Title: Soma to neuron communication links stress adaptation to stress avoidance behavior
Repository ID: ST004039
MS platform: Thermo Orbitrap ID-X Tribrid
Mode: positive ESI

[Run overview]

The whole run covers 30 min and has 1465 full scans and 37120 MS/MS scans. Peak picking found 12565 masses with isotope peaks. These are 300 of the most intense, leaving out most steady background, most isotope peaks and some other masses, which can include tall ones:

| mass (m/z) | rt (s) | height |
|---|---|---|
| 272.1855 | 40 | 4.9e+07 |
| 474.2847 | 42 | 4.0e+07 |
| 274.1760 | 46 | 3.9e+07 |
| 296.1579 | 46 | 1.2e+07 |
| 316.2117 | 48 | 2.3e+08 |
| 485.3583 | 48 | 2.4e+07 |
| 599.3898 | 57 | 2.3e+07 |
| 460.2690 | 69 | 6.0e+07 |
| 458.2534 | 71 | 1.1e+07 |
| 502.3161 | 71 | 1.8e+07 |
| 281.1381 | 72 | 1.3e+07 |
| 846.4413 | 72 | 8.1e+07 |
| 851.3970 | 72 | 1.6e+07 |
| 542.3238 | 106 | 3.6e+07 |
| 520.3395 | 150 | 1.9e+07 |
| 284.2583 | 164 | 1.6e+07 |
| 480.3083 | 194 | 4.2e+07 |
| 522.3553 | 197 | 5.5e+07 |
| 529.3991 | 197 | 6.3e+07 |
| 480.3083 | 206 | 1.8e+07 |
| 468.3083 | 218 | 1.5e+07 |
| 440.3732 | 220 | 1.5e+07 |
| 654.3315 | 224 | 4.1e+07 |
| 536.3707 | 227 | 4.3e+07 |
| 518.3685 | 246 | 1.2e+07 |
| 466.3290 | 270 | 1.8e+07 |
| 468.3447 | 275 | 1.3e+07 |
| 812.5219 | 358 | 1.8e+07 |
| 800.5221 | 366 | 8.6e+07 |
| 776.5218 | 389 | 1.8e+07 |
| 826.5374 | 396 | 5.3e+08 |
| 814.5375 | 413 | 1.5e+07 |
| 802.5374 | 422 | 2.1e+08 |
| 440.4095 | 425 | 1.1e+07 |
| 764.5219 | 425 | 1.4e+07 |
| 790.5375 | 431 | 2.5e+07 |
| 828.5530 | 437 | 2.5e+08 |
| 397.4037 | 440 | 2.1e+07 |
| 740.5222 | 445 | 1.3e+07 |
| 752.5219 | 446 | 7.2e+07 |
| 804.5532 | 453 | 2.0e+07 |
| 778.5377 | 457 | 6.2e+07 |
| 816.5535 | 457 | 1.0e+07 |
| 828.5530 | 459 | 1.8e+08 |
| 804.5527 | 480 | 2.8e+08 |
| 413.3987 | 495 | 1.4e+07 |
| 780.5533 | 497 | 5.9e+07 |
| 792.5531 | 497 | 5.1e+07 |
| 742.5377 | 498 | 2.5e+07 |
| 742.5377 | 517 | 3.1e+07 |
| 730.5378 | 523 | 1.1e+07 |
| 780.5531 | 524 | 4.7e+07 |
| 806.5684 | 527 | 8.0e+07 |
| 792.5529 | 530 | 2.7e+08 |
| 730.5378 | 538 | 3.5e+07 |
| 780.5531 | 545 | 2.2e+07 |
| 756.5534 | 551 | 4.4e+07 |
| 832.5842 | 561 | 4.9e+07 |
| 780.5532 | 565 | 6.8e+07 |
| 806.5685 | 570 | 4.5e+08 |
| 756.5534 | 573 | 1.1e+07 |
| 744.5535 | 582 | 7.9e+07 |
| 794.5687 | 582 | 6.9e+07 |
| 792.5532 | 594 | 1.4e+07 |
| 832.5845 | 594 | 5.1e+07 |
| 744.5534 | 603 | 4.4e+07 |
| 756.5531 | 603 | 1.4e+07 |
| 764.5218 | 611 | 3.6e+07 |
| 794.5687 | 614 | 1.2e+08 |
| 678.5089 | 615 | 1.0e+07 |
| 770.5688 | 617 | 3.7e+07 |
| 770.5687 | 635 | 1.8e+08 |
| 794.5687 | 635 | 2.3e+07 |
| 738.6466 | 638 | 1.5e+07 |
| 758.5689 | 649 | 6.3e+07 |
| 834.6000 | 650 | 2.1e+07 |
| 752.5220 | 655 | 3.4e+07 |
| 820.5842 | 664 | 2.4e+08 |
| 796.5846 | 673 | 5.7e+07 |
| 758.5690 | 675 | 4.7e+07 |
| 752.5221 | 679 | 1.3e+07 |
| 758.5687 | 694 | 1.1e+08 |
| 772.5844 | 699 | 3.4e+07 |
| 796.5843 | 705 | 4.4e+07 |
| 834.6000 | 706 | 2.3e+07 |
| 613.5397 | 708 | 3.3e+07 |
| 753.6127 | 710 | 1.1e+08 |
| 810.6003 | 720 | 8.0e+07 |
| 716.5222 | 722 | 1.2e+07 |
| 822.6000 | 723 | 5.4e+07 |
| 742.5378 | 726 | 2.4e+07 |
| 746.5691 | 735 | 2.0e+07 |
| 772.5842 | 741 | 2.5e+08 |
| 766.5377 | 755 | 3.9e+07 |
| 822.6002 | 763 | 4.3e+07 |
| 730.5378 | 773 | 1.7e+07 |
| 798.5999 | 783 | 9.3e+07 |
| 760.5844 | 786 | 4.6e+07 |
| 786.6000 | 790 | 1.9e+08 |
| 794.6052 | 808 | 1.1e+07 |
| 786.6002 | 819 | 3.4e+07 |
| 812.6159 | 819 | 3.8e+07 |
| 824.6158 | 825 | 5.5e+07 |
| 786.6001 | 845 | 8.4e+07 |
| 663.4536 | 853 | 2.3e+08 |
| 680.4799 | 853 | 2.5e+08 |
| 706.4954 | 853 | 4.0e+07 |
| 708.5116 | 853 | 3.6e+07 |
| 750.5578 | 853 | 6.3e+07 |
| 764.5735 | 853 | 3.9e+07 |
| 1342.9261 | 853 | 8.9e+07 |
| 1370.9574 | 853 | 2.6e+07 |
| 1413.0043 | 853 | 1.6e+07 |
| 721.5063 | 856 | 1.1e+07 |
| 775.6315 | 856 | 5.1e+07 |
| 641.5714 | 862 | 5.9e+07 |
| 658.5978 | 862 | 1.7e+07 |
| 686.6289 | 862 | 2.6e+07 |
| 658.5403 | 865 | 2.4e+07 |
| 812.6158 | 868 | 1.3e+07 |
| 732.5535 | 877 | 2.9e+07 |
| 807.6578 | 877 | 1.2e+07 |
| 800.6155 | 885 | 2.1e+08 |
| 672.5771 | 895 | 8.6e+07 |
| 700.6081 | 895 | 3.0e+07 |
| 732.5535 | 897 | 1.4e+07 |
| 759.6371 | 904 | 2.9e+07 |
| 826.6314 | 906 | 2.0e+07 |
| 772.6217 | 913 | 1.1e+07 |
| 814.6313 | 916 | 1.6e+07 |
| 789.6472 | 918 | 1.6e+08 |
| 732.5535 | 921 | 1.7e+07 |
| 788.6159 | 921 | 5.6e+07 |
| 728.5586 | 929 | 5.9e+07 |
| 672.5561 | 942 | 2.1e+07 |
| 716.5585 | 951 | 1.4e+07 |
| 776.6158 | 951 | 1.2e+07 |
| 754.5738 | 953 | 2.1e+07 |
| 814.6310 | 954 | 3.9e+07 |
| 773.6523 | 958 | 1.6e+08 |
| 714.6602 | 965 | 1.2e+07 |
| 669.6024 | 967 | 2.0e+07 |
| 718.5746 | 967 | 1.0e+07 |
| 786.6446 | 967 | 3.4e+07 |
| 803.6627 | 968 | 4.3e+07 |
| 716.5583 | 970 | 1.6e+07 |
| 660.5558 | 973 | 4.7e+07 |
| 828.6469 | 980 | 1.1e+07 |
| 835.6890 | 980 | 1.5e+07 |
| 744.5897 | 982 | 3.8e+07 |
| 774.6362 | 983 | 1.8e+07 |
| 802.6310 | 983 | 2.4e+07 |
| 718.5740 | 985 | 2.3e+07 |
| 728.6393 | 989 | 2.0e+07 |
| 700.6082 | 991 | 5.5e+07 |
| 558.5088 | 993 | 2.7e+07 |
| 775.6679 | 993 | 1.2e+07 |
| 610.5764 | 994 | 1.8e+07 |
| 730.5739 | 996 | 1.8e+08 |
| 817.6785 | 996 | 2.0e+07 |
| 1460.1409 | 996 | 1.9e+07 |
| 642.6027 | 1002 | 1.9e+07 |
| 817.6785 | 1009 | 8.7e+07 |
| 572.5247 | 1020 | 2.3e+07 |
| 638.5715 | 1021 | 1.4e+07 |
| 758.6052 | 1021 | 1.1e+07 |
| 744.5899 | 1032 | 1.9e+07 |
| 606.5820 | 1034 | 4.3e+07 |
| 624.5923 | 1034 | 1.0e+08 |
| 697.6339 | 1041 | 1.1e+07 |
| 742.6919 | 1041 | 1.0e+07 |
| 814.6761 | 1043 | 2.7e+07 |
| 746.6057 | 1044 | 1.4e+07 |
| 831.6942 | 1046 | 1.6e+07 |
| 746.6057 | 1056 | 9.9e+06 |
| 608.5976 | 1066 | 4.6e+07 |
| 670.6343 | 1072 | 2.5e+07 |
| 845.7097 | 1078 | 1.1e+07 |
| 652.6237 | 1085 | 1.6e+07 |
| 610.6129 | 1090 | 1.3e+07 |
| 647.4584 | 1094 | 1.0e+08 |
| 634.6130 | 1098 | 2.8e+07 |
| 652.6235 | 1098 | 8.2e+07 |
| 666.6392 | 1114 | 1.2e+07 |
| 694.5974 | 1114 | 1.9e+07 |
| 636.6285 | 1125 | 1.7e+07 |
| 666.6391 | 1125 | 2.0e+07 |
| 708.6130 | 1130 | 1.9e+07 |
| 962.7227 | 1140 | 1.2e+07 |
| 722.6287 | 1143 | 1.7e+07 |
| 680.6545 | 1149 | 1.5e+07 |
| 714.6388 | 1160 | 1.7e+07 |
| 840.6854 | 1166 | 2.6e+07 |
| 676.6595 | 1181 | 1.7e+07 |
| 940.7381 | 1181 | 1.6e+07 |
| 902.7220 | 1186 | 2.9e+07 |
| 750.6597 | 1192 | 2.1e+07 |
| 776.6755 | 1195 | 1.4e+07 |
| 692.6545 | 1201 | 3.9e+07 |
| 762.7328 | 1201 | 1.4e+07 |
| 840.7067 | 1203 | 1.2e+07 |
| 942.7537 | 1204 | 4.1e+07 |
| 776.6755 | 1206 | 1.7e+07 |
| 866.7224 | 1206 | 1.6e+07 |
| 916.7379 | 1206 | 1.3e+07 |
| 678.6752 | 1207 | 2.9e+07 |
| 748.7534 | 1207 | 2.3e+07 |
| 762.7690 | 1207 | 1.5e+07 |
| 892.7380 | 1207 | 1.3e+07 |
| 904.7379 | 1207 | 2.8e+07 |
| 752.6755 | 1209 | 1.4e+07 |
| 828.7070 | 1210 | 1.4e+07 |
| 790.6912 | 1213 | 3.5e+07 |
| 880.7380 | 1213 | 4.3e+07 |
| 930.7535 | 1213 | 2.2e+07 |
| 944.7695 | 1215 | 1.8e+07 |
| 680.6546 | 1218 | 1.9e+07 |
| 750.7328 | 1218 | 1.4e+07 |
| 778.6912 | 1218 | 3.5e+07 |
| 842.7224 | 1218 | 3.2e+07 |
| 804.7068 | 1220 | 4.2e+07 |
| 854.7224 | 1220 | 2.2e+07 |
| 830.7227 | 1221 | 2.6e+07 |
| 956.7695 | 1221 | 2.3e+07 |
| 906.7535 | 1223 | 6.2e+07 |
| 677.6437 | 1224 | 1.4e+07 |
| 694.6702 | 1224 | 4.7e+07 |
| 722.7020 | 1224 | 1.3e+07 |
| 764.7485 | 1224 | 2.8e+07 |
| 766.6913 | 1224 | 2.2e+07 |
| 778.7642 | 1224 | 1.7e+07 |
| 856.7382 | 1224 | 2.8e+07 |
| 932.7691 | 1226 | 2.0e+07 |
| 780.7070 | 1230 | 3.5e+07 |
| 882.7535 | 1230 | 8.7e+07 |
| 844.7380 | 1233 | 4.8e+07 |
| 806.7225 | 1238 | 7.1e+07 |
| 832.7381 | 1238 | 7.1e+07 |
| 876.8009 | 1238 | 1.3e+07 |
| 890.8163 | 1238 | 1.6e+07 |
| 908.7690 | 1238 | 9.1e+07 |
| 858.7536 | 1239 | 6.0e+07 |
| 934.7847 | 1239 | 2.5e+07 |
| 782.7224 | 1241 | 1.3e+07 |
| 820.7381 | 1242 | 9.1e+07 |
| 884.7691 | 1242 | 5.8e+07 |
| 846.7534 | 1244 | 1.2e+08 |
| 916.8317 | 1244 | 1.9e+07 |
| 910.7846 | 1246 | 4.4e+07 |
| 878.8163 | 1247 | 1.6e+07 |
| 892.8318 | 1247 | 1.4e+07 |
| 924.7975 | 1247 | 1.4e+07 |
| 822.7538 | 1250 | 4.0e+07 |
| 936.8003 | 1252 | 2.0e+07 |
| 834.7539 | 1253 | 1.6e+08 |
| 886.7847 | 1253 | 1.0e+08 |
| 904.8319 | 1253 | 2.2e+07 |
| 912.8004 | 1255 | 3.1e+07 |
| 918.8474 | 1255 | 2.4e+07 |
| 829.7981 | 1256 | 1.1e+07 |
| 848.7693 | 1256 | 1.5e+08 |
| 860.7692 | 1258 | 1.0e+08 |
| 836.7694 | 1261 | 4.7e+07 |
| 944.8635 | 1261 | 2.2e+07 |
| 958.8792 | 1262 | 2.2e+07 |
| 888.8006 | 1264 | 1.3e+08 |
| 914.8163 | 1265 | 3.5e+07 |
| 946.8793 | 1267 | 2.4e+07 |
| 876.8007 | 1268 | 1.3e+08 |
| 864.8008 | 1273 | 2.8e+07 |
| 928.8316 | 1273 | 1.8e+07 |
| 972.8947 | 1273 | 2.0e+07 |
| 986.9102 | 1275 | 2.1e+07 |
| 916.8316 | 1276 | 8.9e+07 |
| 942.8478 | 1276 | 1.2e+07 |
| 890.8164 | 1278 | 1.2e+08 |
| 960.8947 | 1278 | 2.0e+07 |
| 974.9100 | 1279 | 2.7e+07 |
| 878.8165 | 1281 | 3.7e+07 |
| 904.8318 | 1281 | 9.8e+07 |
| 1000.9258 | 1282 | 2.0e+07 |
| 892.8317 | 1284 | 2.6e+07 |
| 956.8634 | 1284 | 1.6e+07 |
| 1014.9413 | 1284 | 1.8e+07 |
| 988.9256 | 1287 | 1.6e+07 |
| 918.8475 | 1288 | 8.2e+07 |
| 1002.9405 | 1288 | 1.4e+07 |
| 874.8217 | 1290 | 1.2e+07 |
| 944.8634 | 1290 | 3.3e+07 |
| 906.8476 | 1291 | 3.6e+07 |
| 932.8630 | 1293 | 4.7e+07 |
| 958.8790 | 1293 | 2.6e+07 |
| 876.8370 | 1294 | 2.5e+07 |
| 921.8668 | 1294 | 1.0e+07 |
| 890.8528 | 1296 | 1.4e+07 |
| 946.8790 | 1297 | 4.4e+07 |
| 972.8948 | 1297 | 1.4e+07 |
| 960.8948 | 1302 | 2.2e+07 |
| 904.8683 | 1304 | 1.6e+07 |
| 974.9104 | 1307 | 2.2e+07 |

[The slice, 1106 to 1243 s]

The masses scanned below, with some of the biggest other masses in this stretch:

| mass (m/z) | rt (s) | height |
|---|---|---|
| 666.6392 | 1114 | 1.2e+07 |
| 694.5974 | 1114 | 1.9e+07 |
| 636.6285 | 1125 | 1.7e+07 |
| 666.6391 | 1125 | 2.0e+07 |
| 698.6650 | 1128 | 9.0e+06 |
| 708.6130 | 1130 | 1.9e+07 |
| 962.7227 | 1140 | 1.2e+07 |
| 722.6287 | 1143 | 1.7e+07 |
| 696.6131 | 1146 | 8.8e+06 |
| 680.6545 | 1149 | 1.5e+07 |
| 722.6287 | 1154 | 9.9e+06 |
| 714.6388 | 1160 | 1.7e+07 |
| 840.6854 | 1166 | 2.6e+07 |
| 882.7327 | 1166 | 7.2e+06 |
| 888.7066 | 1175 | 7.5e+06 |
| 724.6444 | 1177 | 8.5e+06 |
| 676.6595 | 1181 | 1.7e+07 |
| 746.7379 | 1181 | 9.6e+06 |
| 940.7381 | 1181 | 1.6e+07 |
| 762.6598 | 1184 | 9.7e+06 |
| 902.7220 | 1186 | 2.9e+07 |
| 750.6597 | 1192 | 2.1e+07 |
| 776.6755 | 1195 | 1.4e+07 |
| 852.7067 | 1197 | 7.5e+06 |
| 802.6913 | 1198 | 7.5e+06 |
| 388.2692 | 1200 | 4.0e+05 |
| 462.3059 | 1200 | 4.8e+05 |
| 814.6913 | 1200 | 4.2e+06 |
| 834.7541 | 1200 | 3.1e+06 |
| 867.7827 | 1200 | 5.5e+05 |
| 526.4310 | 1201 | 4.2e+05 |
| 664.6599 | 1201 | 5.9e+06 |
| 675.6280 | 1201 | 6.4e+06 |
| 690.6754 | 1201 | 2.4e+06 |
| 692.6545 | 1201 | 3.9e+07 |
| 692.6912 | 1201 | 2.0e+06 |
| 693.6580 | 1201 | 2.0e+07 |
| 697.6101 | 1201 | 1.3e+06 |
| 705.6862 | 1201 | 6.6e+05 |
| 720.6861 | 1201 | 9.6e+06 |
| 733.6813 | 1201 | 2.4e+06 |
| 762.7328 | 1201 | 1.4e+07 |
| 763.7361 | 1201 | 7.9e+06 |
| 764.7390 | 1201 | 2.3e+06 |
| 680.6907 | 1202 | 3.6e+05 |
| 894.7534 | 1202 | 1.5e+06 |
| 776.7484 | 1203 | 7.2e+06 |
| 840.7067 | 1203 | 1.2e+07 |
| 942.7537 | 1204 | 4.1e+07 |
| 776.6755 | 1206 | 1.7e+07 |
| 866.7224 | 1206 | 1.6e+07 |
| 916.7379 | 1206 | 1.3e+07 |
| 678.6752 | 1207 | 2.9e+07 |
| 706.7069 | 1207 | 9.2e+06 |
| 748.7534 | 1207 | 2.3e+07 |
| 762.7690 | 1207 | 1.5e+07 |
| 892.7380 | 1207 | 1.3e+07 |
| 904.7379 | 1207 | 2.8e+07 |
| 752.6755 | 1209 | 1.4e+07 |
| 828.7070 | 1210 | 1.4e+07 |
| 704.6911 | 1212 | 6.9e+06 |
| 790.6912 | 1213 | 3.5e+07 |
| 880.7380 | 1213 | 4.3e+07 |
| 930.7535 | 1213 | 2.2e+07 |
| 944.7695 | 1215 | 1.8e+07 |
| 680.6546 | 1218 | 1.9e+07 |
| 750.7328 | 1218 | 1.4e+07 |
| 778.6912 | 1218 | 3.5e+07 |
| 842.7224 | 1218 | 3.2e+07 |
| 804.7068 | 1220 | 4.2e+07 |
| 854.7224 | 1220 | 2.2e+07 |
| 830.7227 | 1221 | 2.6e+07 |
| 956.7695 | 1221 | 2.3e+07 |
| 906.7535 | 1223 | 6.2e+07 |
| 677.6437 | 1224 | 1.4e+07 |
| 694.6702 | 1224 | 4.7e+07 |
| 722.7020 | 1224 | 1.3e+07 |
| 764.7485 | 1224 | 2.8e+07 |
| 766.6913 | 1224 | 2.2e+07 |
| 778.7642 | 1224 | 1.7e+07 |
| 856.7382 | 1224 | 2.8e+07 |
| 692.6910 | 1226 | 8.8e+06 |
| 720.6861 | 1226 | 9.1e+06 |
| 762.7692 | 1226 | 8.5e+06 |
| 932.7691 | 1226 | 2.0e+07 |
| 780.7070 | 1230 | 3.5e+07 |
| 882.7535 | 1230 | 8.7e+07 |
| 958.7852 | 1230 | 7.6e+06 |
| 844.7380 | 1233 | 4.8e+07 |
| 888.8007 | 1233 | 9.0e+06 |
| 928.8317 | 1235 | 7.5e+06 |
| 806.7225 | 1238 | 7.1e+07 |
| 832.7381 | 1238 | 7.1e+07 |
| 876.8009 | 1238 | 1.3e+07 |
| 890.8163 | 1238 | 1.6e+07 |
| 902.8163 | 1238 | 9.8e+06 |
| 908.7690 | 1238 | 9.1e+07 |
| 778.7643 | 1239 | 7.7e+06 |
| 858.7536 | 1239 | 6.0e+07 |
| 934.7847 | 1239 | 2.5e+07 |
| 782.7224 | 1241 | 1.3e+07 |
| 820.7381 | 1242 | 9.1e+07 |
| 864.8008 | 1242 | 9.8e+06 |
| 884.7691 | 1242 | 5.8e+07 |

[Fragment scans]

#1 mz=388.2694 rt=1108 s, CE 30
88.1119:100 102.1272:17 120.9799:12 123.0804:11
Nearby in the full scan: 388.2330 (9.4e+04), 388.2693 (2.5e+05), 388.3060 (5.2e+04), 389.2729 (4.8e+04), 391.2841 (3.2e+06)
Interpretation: Ion formula probably C20H38NO6+. This scan alone may not settle the call.
Assigned peaks:
123.0804 C8H11O+
102.1272 C6H16N+
88.1119 C5H14N+

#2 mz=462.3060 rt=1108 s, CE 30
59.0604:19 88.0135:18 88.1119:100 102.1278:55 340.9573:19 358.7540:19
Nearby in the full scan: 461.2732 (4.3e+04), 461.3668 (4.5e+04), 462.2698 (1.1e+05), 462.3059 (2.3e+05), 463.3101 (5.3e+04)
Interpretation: Low-mass fragments fit 102.1278 C6H16N+, 88.1119 C5H14N+, 59.0604 C2H7N2+.

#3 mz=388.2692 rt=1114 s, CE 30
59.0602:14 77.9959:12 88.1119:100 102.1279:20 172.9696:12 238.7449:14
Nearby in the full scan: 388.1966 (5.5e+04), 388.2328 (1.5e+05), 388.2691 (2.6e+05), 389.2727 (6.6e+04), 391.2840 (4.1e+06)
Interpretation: Ion formula probably C20H38NO6+. This scan alone may not settle the call. The spectrum may be mixed.
Assigned peaks:
102.1279 C6H16N+
88.1119 C5H14N+

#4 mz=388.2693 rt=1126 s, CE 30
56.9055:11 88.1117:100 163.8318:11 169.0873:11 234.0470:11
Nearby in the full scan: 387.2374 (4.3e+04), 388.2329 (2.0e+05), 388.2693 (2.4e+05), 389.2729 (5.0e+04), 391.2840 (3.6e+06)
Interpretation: Ion formula probably C20H38NO6+. The spectrum may be mixed.
Assigned peaks:
169.0873 C12H11N+•
88.1117 C5H14N+
Chance of each structure for C20H34O6 [M+NH4]+:
TXB2, CCCCCC(O)C=CC1OC(O)CC(O)C1CC=CCCCC(=O)O 14%
something else 86%

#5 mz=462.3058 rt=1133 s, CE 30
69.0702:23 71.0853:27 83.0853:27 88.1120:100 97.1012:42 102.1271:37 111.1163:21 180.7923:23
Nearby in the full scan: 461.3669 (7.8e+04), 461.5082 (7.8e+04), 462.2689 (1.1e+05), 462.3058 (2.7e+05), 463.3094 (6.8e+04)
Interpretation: The ion is best explained as C23H44NO8+.
Assigned peaks:
111.1163 C8H15+
102.1271 C6H16N+
97.1012 C7H13+
88.1120 C5H14N+
83.0853 C6H11+
71.0853 C5H11+
69.0702 C5H9+

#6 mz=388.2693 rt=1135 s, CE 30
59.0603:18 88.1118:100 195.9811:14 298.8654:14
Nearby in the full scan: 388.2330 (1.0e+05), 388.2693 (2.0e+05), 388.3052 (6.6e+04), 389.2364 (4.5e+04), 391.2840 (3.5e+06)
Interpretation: Ion formula probably C20H38NO6+. This scan alone may not settle the call. The spectrum may be mixed.
Assigned peaks:
88.1118 C5H14N+

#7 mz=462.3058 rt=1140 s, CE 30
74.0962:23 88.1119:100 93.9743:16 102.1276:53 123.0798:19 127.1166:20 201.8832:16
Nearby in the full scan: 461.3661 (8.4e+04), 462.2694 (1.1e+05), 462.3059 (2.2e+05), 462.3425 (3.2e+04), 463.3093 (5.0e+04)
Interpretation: Formula candidates: C23H44NO8+, score 0.74. Low-mass fragments fit 123.0798 C8H11O+, 102.1276 C6H16N+, 88.1119 C5H14N+, 74.0962 C4H12N+.

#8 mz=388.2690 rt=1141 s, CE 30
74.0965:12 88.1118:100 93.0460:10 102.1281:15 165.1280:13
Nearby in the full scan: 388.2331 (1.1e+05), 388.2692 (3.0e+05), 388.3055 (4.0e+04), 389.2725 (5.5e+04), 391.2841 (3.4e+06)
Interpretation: Ion formula probably C20H38NO6+. This scan alone may not settle the call.
Assigned peaks:
102.1281 C6H16N+
88.1118 C5H14N+
74.0965 C4H12N+

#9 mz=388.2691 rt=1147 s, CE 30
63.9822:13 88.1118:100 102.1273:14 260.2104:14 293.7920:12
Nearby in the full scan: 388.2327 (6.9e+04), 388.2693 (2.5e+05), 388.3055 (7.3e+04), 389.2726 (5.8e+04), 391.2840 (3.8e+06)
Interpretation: Ion formula probably C20H38NO6+.
Assigned peaks:
102.1273 C6H16N+
88.1118 C5H14N+

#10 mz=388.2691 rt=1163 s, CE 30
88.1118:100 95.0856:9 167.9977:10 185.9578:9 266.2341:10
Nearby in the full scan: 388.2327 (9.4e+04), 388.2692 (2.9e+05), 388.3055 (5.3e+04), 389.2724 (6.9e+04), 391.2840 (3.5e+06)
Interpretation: Ion formula probably C20H38NO6+. This scan alone may not settle the call.
Assigned peaks:
95.0856 C7H11+
88.1118 C5H14N+
Chance of each structure for C20H34O6 [M+NH4]+:
TXB2, CCCCCC(O)C=CC1OC(O)CC(O)C1CC=CCCCC(=O)O 10%
something else 90%

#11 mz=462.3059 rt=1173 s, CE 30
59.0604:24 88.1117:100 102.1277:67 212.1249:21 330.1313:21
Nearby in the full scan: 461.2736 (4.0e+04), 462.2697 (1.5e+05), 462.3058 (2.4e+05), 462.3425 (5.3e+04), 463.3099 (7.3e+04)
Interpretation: Low-mass fragments fit 102.1277 C6H16N+, 88.1117 C5H14N+, 59.0604 C2H7N2+. The spectrum may be mixed.

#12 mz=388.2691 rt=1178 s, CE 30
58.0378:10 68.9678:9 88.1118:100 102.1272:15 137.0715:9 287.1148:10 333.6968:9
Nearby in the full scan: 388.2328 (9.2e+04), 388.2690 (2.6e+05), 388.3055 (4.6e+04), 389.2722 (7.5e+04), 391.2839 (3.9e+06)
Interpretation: Ion formula probably C20H38NO6+.
Assigned peaks:
102.1272 C6H16N+
88.1118 C5H14N+
Chance of each structure for C20H34O6 [M+NH4]+:
TXB2, CCCCCC(O)C=CC1OC(O)CC(O)C1CC=CCCCC(=O)O 13%
something else 87%

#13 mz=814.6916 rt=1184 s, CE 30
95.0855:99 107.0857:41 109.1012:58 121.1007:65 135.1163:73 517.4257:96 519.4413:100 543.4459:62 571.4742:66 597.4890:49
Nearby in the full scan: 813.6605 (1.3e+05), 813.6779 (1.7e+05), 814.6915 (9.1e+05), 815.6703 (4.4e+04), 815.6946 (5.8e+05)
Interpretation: triacylglycerol; TG 48:5; C51H88O6; [M+NH4]+.
Assigned peaks:
135.1163 C10H15+
121.1007 C9H13+
109.1012 C8H13+
107.0857 C8H11+
95.0855 C7H11+

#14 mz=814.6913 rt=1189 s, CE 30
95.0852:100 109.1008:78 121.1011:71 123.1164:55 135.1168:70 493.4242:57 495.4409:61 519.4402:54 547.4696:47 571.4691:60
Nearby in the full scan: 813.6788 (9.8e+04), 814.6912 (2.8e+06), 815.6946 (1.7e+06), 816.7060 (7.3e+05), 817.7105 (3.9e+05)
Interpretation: triacylglycerol; TG 48:5; C51H88O6; [M+NH4]+.
Assigned peaks:
571.4691 C37H63O4+
547.4696 C35H63O4+
519.4402 C33H59O4+
495.4409 C31H59O4+
493.4242 C31H57O4+
135.1168 C10H15+
123.1164 C9H15+
121.1011 C9H13+
109.1008 C8H13+
95.0852 C7H11+

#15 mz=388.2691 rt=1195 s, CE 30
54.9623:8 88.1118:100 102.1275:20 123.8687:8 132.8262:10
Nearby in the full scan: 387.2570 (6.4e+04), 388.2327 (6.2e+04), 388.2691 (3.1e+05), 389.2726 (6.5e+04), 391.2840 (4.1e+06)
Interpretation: Ion formula probably C20H38NO6+.
Assigned peaks:
102.1275 C6H16N+
88.1118 C5H14N+
Chance of each structure for C20H34O6 [M+NH4]+:
TXB2, CCCCCC(O)C=CC1OC(O)CC(O)C1CC=CCCCC(=O)O 14%
something else 86%

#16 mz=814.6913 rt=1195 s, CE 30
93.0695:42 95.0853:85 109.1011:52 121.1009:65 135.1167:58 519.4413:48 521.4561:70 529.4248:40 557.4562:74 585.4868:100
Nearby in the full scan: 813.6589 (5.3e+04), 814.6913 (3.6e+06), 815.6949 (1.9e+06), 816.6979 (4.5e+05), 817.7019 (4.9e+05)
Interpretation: Lipid: TG 48:5 (C51H88O6, [M+NH4]+).
Assigned peaks:
585.4868 C38H65O4+
557.4562 C36H61O4+
529.4248 C34H57O4+
521.4561 C33H61O4+
135.1167 C10H15+
121.1009 C9H13+
109.1011 C8H13+
95.0853 C7H11+
93.0695 C7H9+

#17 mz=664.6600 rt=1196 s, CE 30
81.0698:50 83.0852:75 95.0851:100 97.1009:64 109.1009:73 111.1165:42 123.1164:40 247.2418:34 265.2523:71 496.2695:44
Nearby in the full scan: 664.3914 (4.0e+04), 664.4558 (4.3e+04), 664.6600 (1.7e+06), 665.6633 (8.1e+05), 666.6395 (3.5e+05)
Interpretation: Ion formula probably C43H86NO3+.
Assigned peaks:
265.2523 C18H33O+
247.2418 C18H31+
123.1164 C9H15+
111.1165 C8H15+
109.1009 C8H13+
97.1009 C7H13+
95.0851 C7H11+
83.0852 C6H11+
81.0698 C6H9+

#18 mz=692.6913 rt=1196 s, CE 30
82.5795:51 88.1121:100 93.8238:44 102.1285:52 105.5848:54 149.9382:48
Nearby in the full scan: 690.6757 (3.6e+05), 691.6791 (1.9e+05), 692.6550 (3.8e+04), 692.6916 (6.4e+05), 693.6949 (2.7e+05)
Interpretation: Ion formula probably C45H90NO3+. Some main peaks are unassigned, so the spectrum may be mixed.

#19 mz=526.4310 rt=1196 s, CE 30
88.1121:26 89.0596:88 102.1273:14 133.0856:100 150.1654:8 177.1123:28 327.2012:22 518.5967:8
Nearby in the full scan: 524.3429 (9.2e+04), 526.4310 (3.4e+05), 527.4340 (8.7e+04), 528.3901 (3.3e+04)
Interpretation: Ion formula C27H60NO8+; adduct and structure open.
Assigned peaks:
327.2012 C14H31O8+

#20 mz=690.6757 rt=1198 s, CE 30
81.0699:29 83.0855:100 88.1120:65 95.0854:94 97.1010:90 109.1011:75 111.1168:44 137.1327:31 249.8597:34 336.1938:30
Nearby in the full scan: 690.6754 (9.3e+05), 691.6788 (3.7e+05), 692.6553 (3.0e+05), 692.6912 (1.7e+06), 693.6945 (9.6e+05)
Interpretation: Precursor ion composition C45H88NO3+; no structure assigned.
Assigned peaks:
137.1327 C10H17+
111.1168 C8H15+
109.1011 C8H13+
97.1010 C7H13+
95.0854 C7H11+
83.0855 C6H11+
81.0699 C6H9+

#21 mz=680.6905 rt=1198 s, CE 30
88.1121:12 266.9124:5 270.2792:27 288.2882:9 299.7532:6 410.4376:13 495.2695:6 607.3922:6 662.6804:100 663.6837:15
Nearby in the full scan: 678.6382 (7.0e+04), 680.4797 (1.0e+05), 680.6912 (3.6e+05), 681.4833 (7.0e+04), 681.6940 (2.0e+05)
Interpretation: Likely formula C44H89NO3 ([M+H]+, ion C44H90NO3+).
Assigned peaks:
662.6804 C44H88NO2+
288.2882 C17H38NO2+
270.2792 C17H36NO+
88.1121 C5H14N+

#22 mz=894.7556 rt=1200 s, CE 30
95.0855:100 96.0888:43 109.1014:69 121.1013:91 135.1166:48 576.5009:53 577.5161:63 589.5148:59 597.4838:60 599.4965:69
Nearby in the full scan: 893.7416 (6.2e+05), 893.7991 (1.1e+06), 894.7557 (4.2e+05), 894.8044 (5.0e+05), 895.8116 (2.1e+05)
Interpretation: Ion formula probably C57H100NO6+. The spectrum may be mixed.
Assigned peaks:
577.5161 C37H69O4+
135.1166 C10H15+
121.1013 C9H13+
109.1014 C8H13+
95.0855 C7H11+

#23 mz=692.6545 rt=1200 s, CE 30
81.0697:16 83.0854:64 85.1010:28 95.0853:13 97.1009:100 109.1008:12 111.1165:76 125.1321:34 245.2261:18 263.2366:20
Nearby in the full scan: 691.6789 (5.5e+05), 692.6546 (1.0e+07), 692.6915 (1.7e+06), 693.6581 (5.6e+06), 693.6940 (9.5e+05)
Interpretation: Likely formula C44H82O4 ([M+NH4]+, ion C44H86NO4+).
Assigned peaks:
263.2366 C18H31O+
245.2261 C18H29+
125.1321 C9H17+
111.1165 C8H15+
109.1008 C8H13+
97.1009 C7H13+
95.0853 C7H11+
85.1010 C6H13+
83.0854 C6H11+
81.0697 C6H9+

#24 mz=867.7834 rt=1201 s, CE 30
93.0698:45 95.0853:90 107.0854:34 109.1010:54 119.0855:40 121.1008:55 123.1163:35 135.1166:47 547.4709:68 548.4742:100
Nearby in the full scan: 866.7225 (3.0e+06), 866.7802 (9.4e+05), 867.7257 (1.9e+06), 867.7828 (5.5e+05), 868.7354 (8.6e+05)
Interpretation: Low-mass fragments fit 135.1166 C10H15+, 123.1163 C9H15+, 121.1008 C9H13+, 119.0855 C9H11+, 109.1010 C8H13+, 107.0854 C8H11+, 95.0853 C7H11+, 93.0698 C7H9+. The spectrum may be mixed.

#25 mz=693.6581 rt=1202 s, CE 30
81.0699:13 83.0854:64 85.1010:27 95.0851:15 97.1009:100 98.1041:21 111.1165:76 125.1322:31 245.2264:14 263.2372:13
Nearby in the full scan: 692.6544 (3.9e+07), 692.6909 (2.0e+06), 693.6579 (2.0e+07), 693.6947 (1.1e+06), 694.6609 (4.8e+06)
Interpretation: Ion formula probably C44H86NO4+. What was isolated is the M+1 isotope of that ion.

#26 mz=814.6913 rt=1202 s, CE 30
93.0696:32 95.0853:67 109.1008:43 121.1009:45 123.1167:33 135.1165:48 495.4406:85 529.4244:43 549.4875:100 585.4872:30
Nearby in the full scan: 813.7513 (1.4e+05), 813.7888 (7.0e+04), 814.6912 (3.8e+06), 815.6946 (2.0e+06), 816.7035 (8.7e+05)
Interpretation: Likely formula C51H88O6 ([M+NH4]+, ion C51H92NO6+). Class: Glycerolipids.
Assigned peaks:
585.4872 C38H65O4+
549.4875 C35H65O4+
529.4244 C34H57O4+
495.4406 C31H59O4+
135.1165 C10H15+
123.1167 C9H15+
121.1009 C9H13+
109.1008 C8H13+
95.0853 C7H11+
93.0696 C7H9+

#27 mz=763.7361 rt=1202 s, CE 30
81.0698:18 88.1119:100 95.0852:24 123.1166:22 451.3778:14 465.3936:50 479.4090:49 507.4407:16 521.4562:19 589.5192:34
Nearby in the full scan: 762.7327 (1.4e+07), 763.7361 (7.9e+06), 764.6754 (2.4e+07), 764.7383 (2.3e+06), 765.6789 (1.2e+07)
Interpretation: Low-mass fragments fit 123.1166 C9H15+, 95.0852 C7H11+, 88.1119 C5H14N+, 81.0698 C6H9+.

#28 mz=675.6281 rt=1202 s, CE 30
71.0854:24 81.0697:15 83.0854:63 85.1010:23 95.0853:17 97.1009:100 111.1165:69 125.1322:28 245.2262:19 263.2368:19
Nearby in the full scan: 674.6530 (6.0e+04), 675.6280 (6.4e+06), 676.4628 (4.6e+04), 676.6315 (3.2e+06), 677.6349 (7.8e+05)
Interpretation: Comes out with scan 23, and the two masses fit one molecule, C44H82O4, as [M+NH4]+ there and [M+H]+ here. That would make the ion C44H83O4+.
Assigned peaks:
263.2368 C18H31O+
245.2262 C18H29+
125.1322 C9H17+
111.1165 C8H15+
97.1009 C7H13+
95.0853 C7H11+
85.1010 C6H13+
83.0854 C6H11+
81.0697 C6H9+
71.0854 C5H11+

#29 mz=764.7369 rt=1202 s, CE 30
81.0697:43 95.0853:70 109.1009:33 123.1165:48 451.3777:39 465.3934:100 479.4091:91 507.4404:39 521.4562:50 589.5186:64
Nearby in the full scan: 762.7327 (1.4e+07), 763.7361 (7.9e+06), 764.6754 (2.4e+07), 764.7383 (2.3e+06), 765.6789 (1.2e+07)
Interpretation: Low-mass fragments fit 123.1165 C9H15+, 109.1009 C8H13+, 95.0853 C7H11+, 81.0697 C6H9+. The spectrum may be mixed.

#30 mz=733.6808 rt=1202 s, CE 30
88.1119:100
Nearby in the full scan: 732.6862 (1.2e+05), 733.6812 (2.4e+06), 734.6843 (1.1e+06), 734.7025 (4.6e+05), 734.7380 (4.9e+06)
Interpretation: Ion formula probably C46H89N2O4+. This ion alone may not settle the call.
Assigned peaks:
88.1119 C5H14N+

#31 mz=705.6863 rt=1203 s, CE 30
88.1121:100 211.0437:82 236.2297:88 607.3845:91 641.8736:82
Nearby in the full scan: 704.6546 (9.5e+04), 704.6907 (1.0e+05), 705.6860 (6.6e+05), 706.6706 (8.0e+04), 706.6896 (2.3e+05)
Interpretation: Ion formula probably C45H89N2O3+. This ion alone may not settle the call. Some main peaks are unassigned, so the spectrum may be mixed.

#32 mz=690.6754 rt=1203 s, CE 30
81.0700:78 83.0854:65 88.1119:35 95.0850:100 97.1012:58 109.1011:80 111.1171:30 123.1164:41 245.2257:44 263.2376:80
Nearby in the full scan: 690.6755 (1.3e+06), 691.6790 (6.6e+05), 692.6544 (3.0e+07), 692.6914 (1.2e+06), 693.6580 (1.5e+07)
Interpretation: Low-mass fragments fit 123.1164 C9H15+, 109.1011 C8H13+, 97.1012 C7H13+, 95.0850 C7H11+, 88.1119 C5H14N+, 83.0854 C6H11+, 81.0700 C6H9+.

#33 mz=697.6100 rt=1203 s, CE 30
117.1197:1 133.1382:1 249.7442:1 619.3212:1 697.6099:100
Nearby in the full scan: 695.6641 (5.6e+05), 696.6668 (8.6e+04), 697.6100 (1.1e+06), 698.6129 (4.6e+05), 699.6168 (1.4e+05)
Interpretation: Comes out with scan 23, and the two masses fit one molecule, C44H82O4, as [M+NH4]+ there and [M+Na]+ here. The ion is then C44H82NaO4+.

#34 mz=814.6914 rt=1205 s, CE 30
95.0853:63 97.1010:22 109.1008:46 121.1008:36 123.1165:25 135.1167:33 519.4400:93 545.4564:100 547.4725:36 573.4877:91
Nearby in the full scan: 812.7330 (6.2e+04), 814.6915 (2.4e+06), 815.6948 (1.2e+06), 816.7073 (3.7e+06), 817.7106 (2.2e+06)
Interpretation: Level 3: TG 48:5 | C51H88O6 | [M+NH4]+.
Assigned peaks:
573.4877 C37H65O4+
545.4564 C35H61O4+
519.4400 C33H59O4+
135.1167 C10H15+
123.1165 C9H15+
121.1008 C9H13+
109.1008 C8H13+
97.1010 C7H13+
95.0853 C7H11+

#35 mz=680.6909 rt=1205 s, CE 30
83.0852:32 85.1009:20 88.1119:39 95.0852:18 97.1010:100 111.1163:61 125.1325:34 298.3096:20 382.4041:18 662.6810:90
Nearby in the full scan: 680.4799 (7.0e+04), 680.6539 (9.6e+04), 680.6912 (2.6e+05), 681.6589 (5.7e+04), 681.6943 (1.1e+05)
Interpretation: Likely formula C44H89NO3 ([M+H]+, ion C44H90NO3+).
Assigned peaks:
662.6810 C44H88NO2+
382.4041 C25H52NO+
298.3096 C19H40NO+
125.1325 C9H17+
111.1163 C8H15+
97.1010 C7H13+
95.0852 C7H11+
88.1119 C5H14N+
85.1009 C6H13+
83.0852 C6H11+

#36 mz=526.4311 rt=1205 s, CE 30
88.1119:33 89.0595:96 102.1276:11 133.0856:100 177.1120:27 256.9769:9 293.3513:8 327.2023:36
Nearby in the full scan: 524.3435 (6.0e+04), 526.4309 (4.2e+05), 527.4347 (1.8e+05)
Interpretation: Ion formula C27H60NO8+; adduct and structure open. Class: Organooxygen compounds.

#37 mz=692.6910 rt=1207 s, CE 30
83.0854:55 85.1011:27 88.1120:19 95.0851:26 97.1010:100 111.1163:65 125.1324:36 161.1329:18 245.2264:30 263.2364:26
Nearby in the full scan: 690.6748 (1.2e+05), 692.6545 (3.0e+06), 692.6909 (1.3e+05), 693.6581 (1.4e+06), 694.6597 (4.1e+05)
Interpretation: Ion formula C45H90NO3+; adduct and structure open.
Assigned peaks:
263.2364 C18H31O+
245.2264 C18H29+
161.1329 C12H17+
125.1324 C9H17+
111.1163 C8H15+
97.1010 C7H13+
95.0851 C7H11+
85.1011 C6H13+
83.0854 C6H11+
Chance of each structure for C45H86O3 [M+NH4]+:
henicos-6-enyl 24-hydroxytetracos-10-enoate, CCCCCCCCCCCCCCC=CCCCCCOC(=O)CCCCCCCCC=CCCCCCCCCCCCCCO 5%
bis[(Z)-docos-13-enyl] carbonate, CCCCCCCCC=CCCCCCCCCCCCCOC(=O)OCCCCCCCCCCCCC=CCCCCCCCC 4%
27-hydroxyheptacosyl (9Z,12Z)-octadeca-9,12-dienoate, CCCCCC=CCC=CCCCCCCCC(=O)OCCCCCCCCCCCCCCCCCCCCCCCCCCCO 4%
something else 87%

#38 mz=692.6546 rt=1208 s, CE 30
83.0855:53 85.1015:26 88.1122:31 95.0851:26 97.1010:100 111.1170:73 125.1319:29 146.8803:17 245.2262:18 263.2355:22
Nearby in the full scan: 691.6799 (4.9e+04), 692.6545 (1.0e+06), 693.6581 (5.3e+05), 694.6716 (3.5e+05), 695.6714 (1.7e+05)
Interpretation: Ion formula probably C44H86NO4+.
Assigned peaks:
263.2355 C18H31O+
245.2262 C18H29+
125.1319 C9H17+
111.1170 C8H15+
97.1010 C7H13+
95.0851 C7H11+
85.1015 C6H13+
83.0855 C6H11+

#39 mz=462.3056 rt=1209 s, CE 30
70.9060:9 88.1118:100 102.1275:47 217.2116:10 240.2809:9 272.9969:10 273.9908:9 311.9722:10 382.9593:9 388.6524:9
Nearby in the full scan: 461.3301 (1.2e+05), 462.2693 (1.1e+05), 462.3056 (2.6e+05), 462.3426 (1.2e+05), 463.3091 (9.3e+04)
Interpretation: Formula candidates: C23H44NO8+, score 0.26. Low-mass fragments fit 102.1275 C6H16N+, 88.1118 C5H14N+.

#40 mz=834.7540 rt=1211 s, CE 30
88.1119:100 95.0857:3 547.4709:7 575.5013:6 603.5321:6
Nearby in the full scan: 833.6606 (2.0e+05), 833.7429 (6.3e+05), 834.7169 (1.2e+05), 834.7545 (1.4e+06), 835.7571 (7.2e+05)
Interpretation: Ion formula C52H100NO6+; adduct and structure open. Class: Glycerolipids.
Assigned peaks:
603.5321 C39H71O4+
575.5013 C37H67O4+
547.4709 C35H63O4+

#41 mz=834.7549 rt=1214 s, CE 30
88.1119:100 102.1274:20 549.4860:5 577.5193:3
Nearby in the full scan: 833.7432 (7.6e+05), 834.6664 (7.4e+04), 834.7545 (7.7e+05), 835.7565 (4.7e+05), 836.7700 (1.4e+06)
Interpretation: Ion formula probably C52H100NO6+.
Assigned peaks:
549.4860 C35H65O4+
102.1274 C6H16N+
88.1119 C5H14N+

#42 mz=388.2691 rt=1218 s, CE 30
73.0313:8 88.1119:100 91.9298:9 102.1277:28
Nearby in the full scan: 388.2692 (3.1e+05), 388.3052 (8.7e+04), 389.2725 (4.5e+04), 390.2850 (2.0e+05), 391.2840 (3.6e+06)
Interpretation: Ion formula probably C20H38NO6+. This scan alone may not settle the call.
Assigned peaks:
102.1277 C6H16N+
88.1119 C5H14N+

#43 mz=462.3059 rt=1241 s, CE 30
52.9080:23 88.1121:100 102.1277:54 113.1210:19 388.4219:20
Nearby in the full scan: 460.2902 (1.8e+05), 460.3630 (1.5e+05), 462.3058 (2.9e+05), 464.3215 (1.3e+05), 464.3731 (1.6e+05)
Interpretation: Formula candidates: C23H44NO8+, score 0.45. Low-mass fragments fit 102.1277 C6H16N+, 88.1121 C5H14N+.

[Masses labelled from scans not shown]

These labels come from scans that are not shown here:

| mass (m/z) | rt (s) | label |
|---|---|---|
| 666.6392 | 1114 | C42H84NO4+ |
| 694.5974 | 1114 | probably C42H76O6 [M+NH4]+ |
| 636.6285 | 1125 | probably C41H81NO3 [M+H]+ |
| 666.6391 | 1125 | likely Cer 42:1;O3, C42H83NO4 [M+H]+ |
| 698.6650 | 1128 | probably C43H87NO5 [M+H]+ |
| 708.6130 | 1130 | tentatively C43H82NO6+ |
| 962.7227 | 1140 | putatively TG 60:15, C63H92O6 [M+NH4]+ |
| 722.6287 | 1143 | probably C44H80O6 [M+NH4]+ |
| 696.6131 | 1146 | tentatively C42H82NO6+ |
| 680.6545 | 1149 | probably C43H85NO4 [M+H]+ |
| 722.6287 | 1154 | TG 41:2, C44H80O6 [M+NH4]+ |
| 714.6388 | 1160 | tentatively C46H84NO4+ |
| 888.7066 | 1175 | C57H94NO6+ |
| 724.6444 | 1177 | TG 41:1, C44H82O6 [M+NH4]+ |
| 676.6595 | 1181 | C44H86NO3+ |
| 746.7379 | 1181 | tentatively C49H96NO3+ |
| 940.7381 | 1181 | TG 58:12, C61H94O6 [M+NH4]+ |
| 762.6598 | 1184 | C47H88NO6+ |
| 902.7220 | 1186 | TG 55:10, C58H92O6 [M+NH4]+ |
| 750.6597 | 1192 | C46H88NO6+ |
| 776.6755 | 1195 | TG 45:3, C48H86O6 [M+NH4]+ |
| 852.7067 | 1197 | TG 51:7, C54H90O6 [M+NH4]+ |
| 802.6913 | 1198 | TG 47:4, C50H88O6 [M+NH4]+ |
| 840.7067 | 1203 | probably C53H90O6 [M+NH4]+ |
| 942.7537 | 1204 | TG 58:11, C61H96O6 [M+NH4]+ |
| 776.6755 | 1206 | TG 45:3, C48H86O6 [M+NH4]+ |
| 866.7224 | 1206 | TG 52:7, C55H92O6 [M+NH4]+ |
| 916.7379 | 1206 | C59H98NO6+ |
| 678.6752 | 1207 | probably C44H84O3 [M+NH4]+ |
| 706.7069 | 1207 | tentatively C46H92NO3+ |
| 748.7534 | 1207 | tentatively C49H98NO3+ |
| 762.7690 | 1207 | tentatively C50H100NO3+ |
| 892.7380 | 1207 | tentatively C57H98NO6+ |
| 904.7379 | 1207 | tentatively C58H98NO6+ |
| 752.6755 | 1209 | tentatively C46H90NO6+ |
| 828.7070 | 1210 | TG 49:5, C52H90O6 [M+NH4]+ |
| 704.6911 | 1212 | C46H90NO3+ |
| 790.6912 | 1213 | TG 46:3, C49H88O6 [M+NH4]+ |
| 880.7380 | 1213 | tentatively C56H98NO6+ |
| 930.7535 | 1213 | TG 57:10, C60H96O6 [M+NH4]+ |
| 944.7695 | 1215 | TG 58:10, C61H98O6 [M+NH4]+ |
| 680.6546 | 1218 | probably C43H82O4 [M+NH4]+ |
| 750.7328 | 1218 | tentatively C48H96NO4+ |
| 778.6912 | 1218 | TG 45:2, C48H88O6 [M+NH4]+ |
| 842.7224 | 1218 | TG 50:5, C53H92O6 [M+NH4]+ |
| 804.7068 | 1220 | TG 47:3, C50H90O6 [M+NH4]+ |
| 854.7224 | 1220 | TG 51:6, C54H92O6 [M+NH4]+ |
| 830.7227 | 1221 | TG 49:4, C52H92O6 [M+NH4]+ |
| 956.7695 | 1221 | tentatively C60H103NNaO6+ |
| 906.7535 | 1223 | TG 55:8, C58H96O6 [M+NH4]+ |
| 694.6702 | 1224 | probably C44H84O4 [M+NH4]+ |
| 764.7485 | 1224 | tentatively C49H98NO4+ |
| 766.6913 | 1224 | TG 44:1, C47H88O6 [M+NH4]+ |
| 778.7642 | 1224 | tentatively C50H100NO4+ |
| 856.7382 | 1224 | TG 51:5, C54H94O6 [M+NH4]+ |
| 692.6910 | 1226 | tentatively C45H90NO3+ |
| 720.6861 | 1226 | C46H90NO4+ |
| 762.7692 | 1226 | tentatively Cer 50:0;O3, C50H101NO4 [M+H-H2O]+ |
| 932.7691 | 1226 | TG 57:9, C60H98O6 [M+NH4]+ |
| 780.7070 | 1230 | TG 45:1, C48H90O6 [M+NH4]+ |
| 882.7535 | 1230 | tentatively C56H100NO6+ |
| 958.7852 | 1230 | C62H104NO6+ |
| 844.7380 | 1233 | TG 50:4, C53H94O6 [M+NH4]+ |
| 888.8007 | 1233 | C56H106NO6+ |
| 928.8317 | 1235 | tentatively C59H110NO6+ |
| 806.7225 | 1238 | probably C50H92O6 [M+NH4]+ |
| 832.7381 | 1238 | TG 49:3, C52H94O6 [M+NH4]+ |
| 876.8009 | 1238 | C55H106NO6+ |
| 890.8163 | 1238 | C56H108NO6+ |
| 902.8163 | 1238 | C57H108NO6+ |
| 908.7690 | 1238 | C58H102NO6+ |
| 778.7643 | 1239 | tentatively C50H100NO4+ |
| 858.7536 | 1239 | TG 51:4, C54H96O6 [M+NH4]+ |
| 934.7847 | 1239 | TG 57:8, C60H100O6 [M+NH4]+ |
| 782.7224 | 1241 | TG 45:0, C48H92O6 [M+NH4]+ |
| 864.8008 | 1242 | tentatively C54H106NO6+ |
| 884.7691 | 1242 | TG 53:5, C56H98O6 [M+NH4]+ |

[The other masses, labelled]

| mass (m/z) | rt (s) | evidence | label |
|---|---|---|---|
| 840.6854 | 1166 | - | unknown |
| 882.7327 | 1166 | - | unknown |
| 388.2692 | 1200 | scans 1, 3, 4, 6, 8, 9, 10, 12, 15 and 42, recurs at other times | tentatively C20H38NO6+ (perhaps background, or a peak's tail) |
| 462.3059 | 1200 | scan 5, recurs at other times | C23H44NO8+ (perhaps background, or a peak's tail) |
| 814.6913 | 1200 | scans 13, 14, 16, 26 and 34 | TG 48:5, C51H88O6 [M+NH4]+ |
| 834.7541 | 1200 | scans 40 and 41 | C52H100NO6+ |
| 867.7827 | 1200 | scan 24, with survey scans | probably an isotope peak of 866.7794 |
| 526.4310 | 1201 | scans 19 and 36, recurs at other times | C27H60NO8+ (perhaps background, or a peak's tail) |
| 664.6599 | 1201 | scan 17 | tentatively C43H86NO3+ |
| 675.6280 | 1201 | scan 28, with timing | probably [M+H]+ of the molecule that gives 692.6545 (C44H82O4) |
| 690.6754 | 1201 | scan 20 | C45H88NO3+ |
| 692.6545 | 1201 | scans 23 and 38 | probably C44H82O4 [M+NH4]+ |
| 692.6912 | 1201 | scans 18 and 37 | tentatively C45H90NO3+ (the spectrum may be mixed) |
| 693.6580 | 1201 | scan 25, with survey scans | probably an isotope peak of 692.6545 |
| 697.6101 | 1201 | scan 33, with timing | probably [M+Na]+ of the molecule that gives 692.6545 (C44H82O4) |
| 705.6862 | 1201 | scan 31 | tentatively C45H89N2O3+ (the spectrum may be mixed) |
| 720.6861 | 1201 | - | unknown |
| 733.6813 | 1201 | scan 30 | tentatively C46H89N2O4+ |
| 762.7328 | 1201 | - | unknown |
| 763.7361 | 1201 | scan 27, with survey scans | probably an isotope peak of 762.7328 |
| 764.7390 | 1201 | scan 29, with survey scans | probably an isotope peak of 762.7328 |
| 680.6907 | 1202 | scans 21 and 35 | probably C44H89NO3 [M+H]+ |
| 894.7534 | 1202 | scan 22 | tentatively C57H100NO6+ (the spectrum may be mixed) |
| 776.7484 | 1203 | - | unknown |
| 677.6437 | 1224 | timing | probably [M+H]+ of the molecule that gives 694.6702 (C44H84O4) |
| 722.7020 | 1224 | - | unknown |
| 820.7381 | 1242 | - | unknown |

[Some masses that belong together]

- At 1201 s, 3 masses probably come from one molecule, C44H82O4: 692.6545 [M+NH4]+, 675.6280 [M+H]+ and 697.6101 [M+Na]+.
- At 1224 s, 2 masses probably come from one molecule, C44H84O4: 694.6702 [M+NH4]+ and 677.6437 [M+H]+.